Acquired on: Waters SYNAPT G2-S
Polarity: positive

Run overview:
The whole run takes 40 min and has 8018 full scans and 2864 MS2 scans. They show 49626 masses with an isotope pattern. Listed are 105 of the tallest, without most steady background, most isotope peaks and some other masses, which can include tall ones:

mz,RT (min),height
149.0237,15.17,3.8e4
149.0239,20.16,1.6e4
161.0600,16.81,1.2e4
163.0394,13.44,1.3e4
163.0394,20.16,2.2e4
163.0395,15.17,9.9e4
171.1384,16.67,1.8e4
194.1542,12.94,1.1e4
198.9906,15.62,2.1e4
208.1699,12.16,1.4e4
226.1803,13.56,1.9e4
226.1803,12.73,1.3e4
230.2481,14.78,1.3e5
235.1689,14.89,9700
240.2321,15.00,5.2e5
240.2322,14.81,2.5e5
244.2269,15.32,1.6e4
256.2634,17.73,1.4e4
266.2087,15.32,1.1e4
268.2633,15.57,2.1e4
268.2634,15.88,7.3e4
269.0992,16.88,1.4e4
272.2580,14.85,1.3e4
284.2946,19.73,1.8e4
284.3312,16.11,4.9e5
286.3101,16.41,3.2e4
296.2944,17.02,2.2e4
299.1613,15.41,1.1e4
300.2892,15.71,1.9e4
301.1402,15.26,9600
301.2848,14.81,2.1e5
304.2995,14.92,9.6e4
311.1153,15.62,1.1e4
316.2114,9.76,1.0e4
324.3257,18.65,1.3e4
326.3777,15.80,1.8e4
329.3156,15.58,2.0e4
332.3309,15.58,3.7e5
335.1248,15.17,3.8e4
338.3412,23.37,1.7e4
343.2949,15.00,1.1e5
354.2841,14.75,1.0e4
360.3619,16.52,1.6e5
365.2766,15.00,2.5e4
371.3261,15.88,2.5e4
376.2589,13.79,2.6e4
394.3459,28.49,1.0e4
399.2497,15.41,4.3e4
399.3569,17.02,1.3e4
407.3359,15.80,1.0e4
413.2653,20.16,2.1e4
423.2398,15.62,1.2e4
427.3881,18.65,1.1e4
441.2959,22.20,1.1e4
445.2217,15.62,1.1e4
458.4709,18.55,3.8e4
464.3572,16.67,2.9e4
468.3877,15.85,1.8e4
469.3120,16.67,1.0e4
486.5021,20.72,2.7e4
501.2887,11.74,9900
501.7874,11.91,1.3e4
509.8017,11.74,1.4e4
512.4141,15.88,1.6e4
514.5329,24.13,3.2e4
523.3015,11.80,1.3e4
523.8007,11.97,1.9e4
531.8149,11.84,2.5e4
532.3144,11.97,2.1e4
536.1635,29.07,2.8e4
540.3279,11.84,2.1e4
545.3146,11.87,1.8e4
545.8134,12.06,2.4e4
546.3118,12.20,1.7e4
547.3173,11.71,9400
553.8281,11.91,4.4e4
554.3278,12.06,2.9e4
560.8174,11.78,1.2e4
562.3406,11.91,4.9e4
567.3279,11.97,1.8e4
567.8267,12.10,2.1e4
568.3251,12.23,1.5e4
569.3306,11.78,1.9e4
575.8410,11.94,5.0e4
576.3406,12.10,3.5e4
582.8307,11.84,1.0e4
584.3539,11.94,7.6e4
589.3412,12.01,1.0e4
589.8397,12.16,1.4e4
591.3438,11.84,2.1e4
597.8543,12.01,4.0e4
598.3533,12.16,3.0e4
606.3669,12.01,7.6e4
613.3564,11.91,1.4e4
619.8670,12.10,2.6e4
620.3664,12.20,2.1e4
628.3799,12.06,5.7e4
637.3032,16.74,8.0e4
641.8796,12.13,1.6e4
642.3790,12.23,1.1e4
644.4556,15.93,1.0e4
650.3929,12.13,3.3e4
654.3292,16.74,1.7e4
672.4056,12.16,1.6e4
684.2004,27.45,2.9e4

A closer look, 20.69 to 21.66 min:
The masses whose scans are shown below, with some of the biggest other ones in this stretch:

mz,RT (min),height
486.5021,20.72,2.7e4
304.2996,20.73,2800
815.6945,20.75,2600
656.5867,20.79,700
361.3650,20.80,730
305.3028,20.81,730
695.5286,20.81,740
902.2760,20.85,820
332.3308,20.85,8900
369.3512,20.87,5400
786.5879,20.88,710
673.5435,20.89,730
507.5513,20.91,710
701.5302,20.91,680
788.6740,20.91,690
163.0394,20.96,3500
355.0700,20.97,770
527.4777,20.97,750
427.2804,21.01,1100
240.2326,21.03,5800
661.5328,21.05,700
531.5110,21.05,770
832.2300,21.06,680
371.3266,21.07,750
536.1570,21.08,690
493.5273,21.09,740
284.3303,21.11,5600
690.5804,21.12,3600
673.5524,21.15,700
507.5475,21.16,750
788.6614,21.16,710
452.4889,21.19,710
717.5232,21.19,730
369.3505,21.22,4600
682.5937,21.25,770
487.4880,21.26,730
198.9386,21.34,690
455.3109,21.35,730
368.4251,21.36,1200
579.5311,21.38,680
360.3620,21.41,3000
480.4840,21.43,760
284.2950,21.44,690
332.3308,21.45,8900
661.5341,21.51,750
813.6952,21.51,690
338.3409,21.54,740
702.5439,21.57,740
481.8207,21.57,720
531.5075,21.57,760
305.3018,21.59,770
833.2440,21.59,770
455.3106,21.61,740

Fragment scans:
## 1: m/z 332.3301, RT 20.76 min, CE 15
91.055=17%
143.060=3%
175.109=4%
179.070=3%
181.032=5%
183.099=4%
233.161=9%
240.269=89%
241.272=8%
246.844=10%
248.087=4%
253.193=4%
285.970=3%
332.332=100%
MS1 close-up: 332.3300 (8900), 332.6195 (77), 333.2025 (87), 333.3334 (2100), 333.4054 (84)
[M]+ of C23H42N: Benzyl-dimethyl-tetradecylammonium, CCCCCCCCCCCCCC[N+](C)(C)Cc1ccccc1, or an isomer much like it.
Peak assignments: 332.332: C23H42N+ precursor; 240.269: C16H34N+ (C7H8 lost); 91.055: C7H7+
Structure candidates for C23H42N [M]+, most likely first: Benzyl-dimethyl-tetradecylammonium, CCCCCCCCCCCCCC[N+](C)(C)Cc1ccccc1 0.46; other 0.54

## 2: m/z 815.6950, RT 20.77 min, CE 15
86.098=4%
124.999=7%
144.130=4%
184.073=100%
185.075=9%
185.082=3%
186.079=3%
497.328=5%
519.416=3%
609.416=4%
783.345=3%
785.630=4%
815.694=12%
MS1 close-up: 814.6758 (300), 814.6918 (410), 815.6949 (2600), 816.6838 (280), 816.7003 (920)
[M+H]+ of SM 42:1;O2, C47H95N2O6P (rule-based lipid annotation). Only the total of carbons and double bonds is known.
Peak assignments: 815.694: C47H96N2O6P+ precursor; 86.098: C5H12N+

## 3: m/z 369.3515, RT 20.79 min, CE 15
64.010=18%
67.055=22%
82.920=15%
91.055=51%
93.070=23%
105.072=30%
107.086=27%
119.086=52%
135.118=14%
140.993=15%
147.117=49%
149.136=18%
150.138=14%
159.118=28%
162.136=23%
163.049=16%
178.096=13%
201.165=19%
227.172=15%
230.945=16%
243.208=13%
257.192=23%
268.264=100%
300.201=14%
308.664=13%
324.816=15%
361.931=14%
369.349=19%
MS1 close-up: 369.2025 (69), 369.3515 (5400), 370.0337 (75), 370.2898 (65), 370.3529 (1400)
Tentative composition C27H45+. This spectrum alone may not be enough to confirm it. Much of the strong signal is not assigned to this ion.

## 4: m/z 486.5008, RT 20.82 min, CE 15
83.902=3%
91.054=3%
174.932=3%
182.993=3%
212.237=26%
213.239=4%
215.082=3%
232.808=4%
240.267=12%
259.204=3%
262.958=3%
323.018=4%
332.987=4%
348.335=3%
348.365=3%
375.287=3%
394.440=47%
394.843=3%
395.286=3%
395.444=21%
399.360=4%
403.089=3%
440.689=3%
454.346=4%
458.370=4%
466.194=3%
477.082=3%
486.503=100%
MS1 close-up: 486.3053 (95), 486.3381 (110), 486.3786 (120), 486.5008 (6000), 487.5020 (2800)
Tentative composition C34H64N+.
Peak assignments: 486.503: C34H64N+ precursor; 394.440: C27H56N+ (C7H8 lost); 240.267: C16H34N+; 212.237: C14H30N+; 91.054: C7H7+

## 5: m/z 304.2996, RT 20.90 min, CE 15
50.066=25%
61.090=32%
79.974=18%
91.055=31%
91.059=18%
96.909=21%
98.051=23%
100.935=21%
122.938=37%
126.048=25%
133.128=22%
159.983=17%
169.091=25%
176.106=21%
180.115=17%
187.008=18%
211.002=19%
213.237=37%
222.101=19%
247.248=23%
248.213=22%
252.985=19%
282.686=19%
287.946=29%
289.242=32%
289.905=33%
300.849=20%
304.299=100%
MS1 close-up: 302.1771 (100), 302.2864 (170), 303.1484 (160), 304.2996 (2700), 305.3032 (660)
Tentative composition C21H38N+. A better scan would help confirm this. Much of the strong signal is not assigned to this ion.

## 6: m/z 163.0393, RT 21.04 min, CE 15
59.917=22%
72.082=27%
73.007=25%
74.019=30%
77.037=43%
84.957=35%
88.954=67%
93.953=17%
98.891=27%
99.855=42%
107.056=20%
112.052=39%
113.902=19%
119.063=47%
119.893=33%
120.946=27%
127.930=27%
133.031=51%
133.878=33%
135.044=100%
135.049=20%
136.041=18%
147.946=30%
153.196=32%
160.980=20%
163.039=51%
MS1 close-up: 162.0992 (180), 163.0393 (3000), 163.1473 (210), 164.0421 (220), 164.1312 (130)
Mass differences fit CO to 135.044.

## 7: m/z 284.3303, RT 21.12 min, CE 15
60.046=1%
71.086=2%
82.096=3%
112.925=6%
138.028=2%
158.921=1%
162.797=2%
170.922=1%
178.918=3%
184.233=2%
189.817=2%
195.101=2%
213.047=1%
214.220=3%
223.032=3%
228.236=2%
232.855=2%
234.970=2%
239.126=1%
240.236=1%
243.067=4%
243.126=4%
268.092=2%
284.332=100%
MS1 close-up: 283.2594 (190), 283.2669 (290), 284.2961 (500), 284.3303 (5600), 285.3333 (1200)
By mass alone: 71.086 C5H11+, 60.046 C2H6NO+.

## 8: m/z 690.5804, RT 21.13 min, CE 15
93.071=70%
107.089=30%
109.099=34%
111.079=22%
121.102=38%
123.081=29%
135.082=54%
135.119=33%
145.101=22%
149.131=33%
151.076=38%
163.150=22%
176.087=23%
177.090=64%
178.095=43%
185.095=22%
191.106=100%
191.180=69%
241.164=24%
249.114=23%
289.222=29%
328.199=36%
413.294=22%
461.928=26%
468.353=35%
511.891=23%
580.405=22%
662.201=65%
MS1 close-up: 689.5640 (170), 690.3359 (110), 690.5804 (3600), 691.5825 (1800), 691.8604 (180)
By mass alone: 121.102 C9H13+, 93.071 C7H9+.

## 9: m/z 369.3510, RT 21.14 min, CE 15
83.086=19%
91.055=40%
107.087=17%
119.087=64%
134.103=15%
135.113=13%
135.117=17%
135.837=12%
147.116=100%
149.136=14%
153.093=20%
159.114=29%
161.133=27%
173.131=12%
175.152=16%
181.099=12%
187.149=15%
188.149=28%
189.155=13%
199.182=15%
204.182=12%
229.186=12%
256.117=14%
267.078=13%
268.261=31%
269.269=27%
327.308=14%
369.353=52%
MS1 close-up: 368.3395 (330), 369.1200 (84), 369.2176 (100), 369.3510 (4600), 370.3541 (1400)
Tentative composition C27H45+. This spectrum alone may not be enough to confirm it. Much of the strong signal is not assigned to this ion.

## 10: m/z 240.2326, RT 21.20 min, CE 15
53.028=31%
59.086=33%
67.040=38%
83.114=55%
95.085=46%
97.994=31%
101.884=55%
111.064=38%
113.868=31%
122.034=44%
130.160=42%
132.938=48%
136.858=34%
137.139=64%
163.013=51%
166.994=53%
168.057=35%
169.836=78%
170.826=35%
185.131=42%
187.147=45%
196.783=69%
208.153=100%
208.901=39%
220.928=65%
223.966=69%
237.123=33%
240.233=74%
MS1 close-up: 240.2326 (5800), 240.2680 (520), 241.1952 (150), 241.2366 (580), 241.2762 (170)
By mass alone: 130.160 C8H20N+, 59.086 C4H11+.

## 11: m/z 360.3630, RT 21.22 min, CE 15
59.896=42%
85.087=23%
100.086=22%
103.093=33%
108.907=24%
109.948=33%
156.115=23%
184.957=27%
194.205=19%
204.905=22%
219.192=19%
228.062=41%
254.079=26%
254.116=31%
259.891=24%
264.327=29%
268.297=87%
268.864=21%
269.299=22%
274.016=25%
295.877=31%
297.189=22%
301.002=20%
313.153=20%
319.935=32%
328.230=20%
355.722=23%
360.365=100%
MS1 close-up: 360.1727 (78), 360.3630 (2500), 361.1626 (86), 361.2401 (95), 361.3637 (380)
Tentative composition C25H46N+. A better scan would help confirm this. Much of the strong signal is not assigned to this ion.

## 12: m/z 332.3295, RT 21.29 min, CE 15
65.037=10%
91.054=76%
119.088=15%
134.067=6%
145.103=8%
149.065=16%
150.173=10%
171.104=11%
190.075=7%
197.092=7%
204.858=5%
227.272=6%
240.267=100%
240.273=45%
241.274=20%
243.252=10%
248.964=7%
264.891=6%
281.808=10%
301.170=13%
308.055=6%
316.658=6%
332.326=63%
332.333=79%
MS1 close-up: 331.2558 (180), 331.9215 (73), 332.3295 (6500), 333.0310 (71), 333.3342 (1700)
[M]+ of C23H42N: Benzyl-dimethyl-tetradecylammonium, CCCCCCCCCCCCCC[N+](C)(C)Cc1ccccc1, or an isomer much like it. Likely class: Benzene and substituted derivatives.
Peak assignments: 332.333: C23H42N+ precursor; 240.267: C16H34N+ (C7H8 lost); 227.272: C16H35+; 91.054: C7H7+; 65.037: C5H5+
Structure candidates for C23H42N [M]+, most likely first: Benzyl-dimethyl-tetradecylammonium, CCCCCCCCCCCCCC[N+](C)(C)Cc1ccccc1 0.44; benzyl-ethyl-methyl-tridecylazanium, CCCCCCCCCCCCC[N+](C)(CC)Cc1ccccc1 0.07; other 0.49

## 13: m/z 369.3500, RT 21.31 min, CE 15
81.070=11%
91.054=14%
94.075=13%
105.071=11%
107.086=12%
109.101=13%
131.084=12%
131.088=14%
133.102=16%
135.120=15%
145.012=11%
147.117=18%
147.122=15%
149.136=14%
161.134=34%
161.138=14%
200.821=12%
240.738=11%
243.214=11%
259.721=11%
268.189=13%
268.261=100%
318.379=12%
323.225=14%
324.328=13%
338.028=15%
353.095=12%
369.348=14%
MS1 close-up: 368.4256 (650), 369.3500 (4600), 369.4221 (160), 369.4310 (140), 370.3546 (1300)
Candidate ion formulas, none certain: C22H45N2O2+ 0.13. Mass differences fit CH3NO to 324.328. By mass alone: 107.086 C8H11+, 81.070 C6H9+.

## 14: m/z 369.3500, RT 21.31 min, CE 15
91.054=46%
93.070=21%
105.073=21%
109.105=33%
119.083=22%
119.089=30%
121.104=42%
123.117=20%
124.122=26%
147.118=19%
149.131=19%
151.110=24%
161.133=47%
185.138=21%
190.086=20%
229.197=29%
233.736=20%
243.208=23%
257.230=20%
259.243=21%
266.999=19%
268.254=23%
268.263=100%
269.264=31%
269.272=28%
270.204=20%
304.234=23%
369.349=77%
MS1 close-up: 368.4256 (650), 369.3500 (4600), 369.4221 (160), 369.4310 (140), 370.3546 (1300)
Tentative composition C27H45+. This spectrum alone may not be enough to confirm it. Much of the strong signal is not assigned to this ion.

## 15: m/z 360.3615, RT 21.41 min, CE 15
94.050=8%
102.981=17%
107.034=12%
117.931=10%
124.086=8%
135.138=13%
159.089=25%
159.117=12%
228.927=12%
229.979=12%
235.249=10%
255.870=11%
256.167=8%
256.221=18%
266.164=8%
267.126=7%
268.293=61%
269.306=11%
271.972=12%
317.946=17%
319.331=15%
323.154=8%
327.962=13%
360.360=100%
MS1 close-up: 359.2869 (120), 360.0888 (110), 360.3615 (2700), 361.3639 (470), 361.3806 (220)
Tentative composition C25H46N+. Much of the strong signal is not assigned to this ion.

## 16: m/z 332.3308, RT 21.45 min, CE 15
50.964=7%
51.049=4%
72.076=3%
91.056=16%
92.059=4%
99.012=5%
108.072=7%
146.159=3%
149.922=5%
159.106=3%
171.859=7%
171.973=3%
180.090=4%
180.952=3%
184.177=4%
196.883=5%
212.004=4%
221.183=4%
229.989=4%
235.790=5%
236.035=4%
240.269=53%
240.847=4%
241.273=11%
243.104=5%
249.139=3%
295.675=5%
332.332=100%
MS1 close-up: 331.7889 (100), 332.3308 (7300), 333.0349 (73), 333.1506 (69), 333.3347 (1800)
Tentatively Benzyl-dimethyl-tetradecylammonium, CCCCCCCCCCCCCC[N+](C)(C)Cc1ccccc1 or a related isomer (C23H42N, [M]+).
Peak assignments: 332.332: C23H42N+ precursor; 240.269: C16H34N+ (C7H8 lost); 91.056: C7H7+

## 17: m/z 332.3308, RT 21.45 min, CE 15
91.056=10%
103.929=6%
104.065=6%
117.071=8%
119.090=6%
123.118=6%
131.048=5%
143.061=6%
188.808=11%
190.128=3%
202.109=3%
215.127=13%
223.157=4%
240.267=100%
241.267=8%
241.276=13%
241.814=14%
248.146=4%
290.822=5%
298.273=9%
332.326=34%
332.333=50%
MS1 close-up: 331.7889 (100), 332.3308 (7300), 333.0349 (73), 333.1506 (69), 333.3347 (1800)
[M]+ of C23H42N: Benzyl-dimethyl-tetradecylammonium, CCCCCCCCCCCCCC[N+](C)(C)Cc1ccccc1, or an isomer much like it.
Peak assignments: 332.333: C23H42N+ precursor; 332.326: C23H42N+ precursor; 240.267: C16H34N+ (C7H8 lost); 91.056: C7H7+
Structure candidates, most likely first: Benzyl-dimethyl-tetradecylammonium, CCCCCCCCCCCCCC[N+](C)(C)Cc1ccccc1 as [M]+ 0.44; N-benzylhexadecan-1-amine, CCCCCCCCCCCCCCCCNCc1ccccc1 as [M+H]+ 0.07; other 0.49

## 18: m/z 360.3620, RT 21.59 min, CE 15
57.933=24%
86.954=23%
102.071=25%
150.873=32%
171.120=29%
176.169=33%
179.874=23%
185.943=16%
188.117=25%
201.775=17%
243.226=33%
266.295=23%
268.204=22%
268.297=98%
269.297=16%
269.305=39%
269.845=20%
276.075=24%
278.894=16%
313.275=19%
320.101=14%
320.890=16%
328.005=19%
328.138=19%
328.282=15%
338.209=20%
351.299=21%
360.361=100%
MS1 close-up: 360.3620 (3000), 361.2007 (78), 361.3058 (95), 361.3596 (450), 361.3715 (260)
Tentatively Cetalkonium, CCCCCCCCCCCCCCCC[N+](C)(C)Cc1ccccc1 or a related isomer (C25H46N, [M]+). Much of the strong signal is not assigned to this ion.

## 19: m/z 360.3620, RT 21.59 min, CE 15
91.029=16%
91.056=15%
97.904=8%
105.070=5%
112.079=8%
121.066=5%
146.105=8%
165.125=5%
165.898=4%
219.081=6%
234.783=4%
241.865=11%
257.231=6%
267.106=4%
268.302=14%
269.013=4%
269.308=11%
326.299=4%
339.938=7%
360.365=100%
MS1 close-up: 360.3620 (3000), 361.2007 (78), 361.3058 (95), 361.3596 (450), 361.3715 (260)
Tentative composition C25H46N+.

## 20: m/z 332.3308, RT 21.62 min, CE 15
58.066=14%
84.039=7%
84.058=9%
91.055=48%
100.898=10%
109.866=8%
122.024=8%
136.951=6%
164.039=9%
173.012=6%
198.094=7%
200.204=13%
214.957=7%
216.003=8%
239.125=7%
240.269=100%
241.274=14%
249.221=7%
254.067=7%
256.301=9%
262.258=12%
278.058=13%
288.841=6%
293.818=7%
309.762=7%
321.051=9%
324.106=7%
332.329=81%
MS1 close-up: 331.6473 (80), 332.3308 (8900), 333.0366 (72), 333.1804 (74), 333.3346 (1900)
Tentatively Benzyl-dimethyl-tetradecylammonium, CCCCCCCCCCCCCC[N+](C)(C)Cc1ccccc1 or a related isomer (C23H42N, [M]+).
Peak assignments: 332.329: C23H42N+ precursor; 256.301: C17H38N+ (C6H4 lost); 240.269: C16H34N+ (C7H8 lost); 91.055: C7H7+; 58.066: C3H8N+

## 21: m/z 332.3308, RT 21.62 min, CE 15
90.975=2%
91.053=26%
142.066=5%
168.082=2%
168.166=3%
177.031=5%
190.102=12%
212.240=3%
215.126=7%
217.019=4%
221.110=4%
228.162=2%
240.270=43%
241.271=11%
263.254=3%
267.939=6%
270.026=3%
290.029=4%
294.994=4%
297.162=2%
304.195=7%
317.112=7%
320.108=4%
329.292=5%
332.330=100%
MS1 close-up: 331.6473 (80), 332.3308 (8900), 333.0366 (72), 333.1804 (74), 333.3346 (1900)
Tentatively Benzyl-dimethyl-tetradecylammonium, CCCCCCCCCCCCCC[N+](C)(C)Cc1ccccc1 or a related isomer (C23H42N, [M]+).
Peak assignments: 332.330: C23H42N+ precursor; 240.270: C16H34N+ (C7H8 lost); 91.053: C7H7+

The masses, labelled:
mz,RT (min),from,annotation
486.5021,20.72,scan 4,tentatively C34H64N+
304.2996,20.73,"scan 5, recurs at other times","tentatively C21H38N+ (the spectrum may be mixed) (perhaps background, or a peak's tail)"
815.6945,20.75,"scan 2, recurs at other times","SM 42:1;O2, C47H95N2O6P [M+H]+ (perhaps background, or a peak's tail)"
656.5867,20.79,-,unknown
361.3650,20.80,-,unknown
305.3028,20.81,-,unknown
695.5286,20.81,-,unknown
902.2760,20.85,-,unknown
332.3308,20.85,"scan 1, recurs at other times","Benzyl-dimethyl-tetradecylammonium or an isomer, C23H42N [M]+, usually a lab contaminant (perhaps background, or a peak's tail)"
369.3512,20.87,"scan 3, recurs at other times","tentatively C27H45+ (the spectrum may be mixed) (perhaps background, or a peak's tail)"
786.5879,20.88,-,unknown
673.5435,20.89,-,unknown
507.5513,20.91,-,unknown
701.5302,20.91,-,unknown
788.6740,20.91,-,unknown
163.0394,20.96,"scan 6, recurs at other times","unknown (perhaps background, or a peak's tail)"
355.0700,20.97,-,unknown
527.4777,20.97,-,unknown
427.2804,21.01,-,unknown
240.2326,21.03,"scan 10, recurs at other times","unknown (perhaps background, or a peak's tail)"
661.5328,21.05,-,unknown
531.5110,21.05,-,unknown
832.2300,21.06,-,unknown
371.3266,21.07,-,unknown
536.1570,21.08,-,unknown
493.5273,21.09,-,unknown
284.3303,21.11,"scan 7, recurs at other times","unknown (perhaps background, or a peak's tail)"
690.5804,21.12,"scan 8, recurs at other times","unknown (perhaps background, or a peak's tail)"
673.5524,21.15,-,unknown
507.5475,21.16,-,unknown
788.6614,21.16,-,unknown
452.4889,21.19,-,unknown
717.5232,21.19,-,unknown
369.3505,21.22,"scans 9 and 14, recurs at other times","tentatively C27H45+ (the spectrum may be mixed) (perhaps background, or a peak's tail)"
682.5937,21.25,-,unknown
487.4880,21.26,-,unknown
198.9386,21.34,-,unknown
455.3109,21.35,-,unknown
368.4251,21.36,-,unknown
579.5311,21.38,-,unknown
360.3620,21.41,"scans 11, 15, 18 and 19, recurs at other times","tentatively Cetalkonium or an isomer, C25H46N [M]+ (the spectrum may be mixed), usually a lab contaminant (perhaps background, or a peak's tail)"
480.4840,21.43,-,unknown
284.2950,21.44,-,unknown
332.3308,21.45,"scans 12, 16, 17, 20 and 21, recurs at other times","Benzyl-dimethyl-tetradecylammonium or an isomer, C23H42N [M]+, usually a lab contaminant (perhaps background, or a peak's tail)"
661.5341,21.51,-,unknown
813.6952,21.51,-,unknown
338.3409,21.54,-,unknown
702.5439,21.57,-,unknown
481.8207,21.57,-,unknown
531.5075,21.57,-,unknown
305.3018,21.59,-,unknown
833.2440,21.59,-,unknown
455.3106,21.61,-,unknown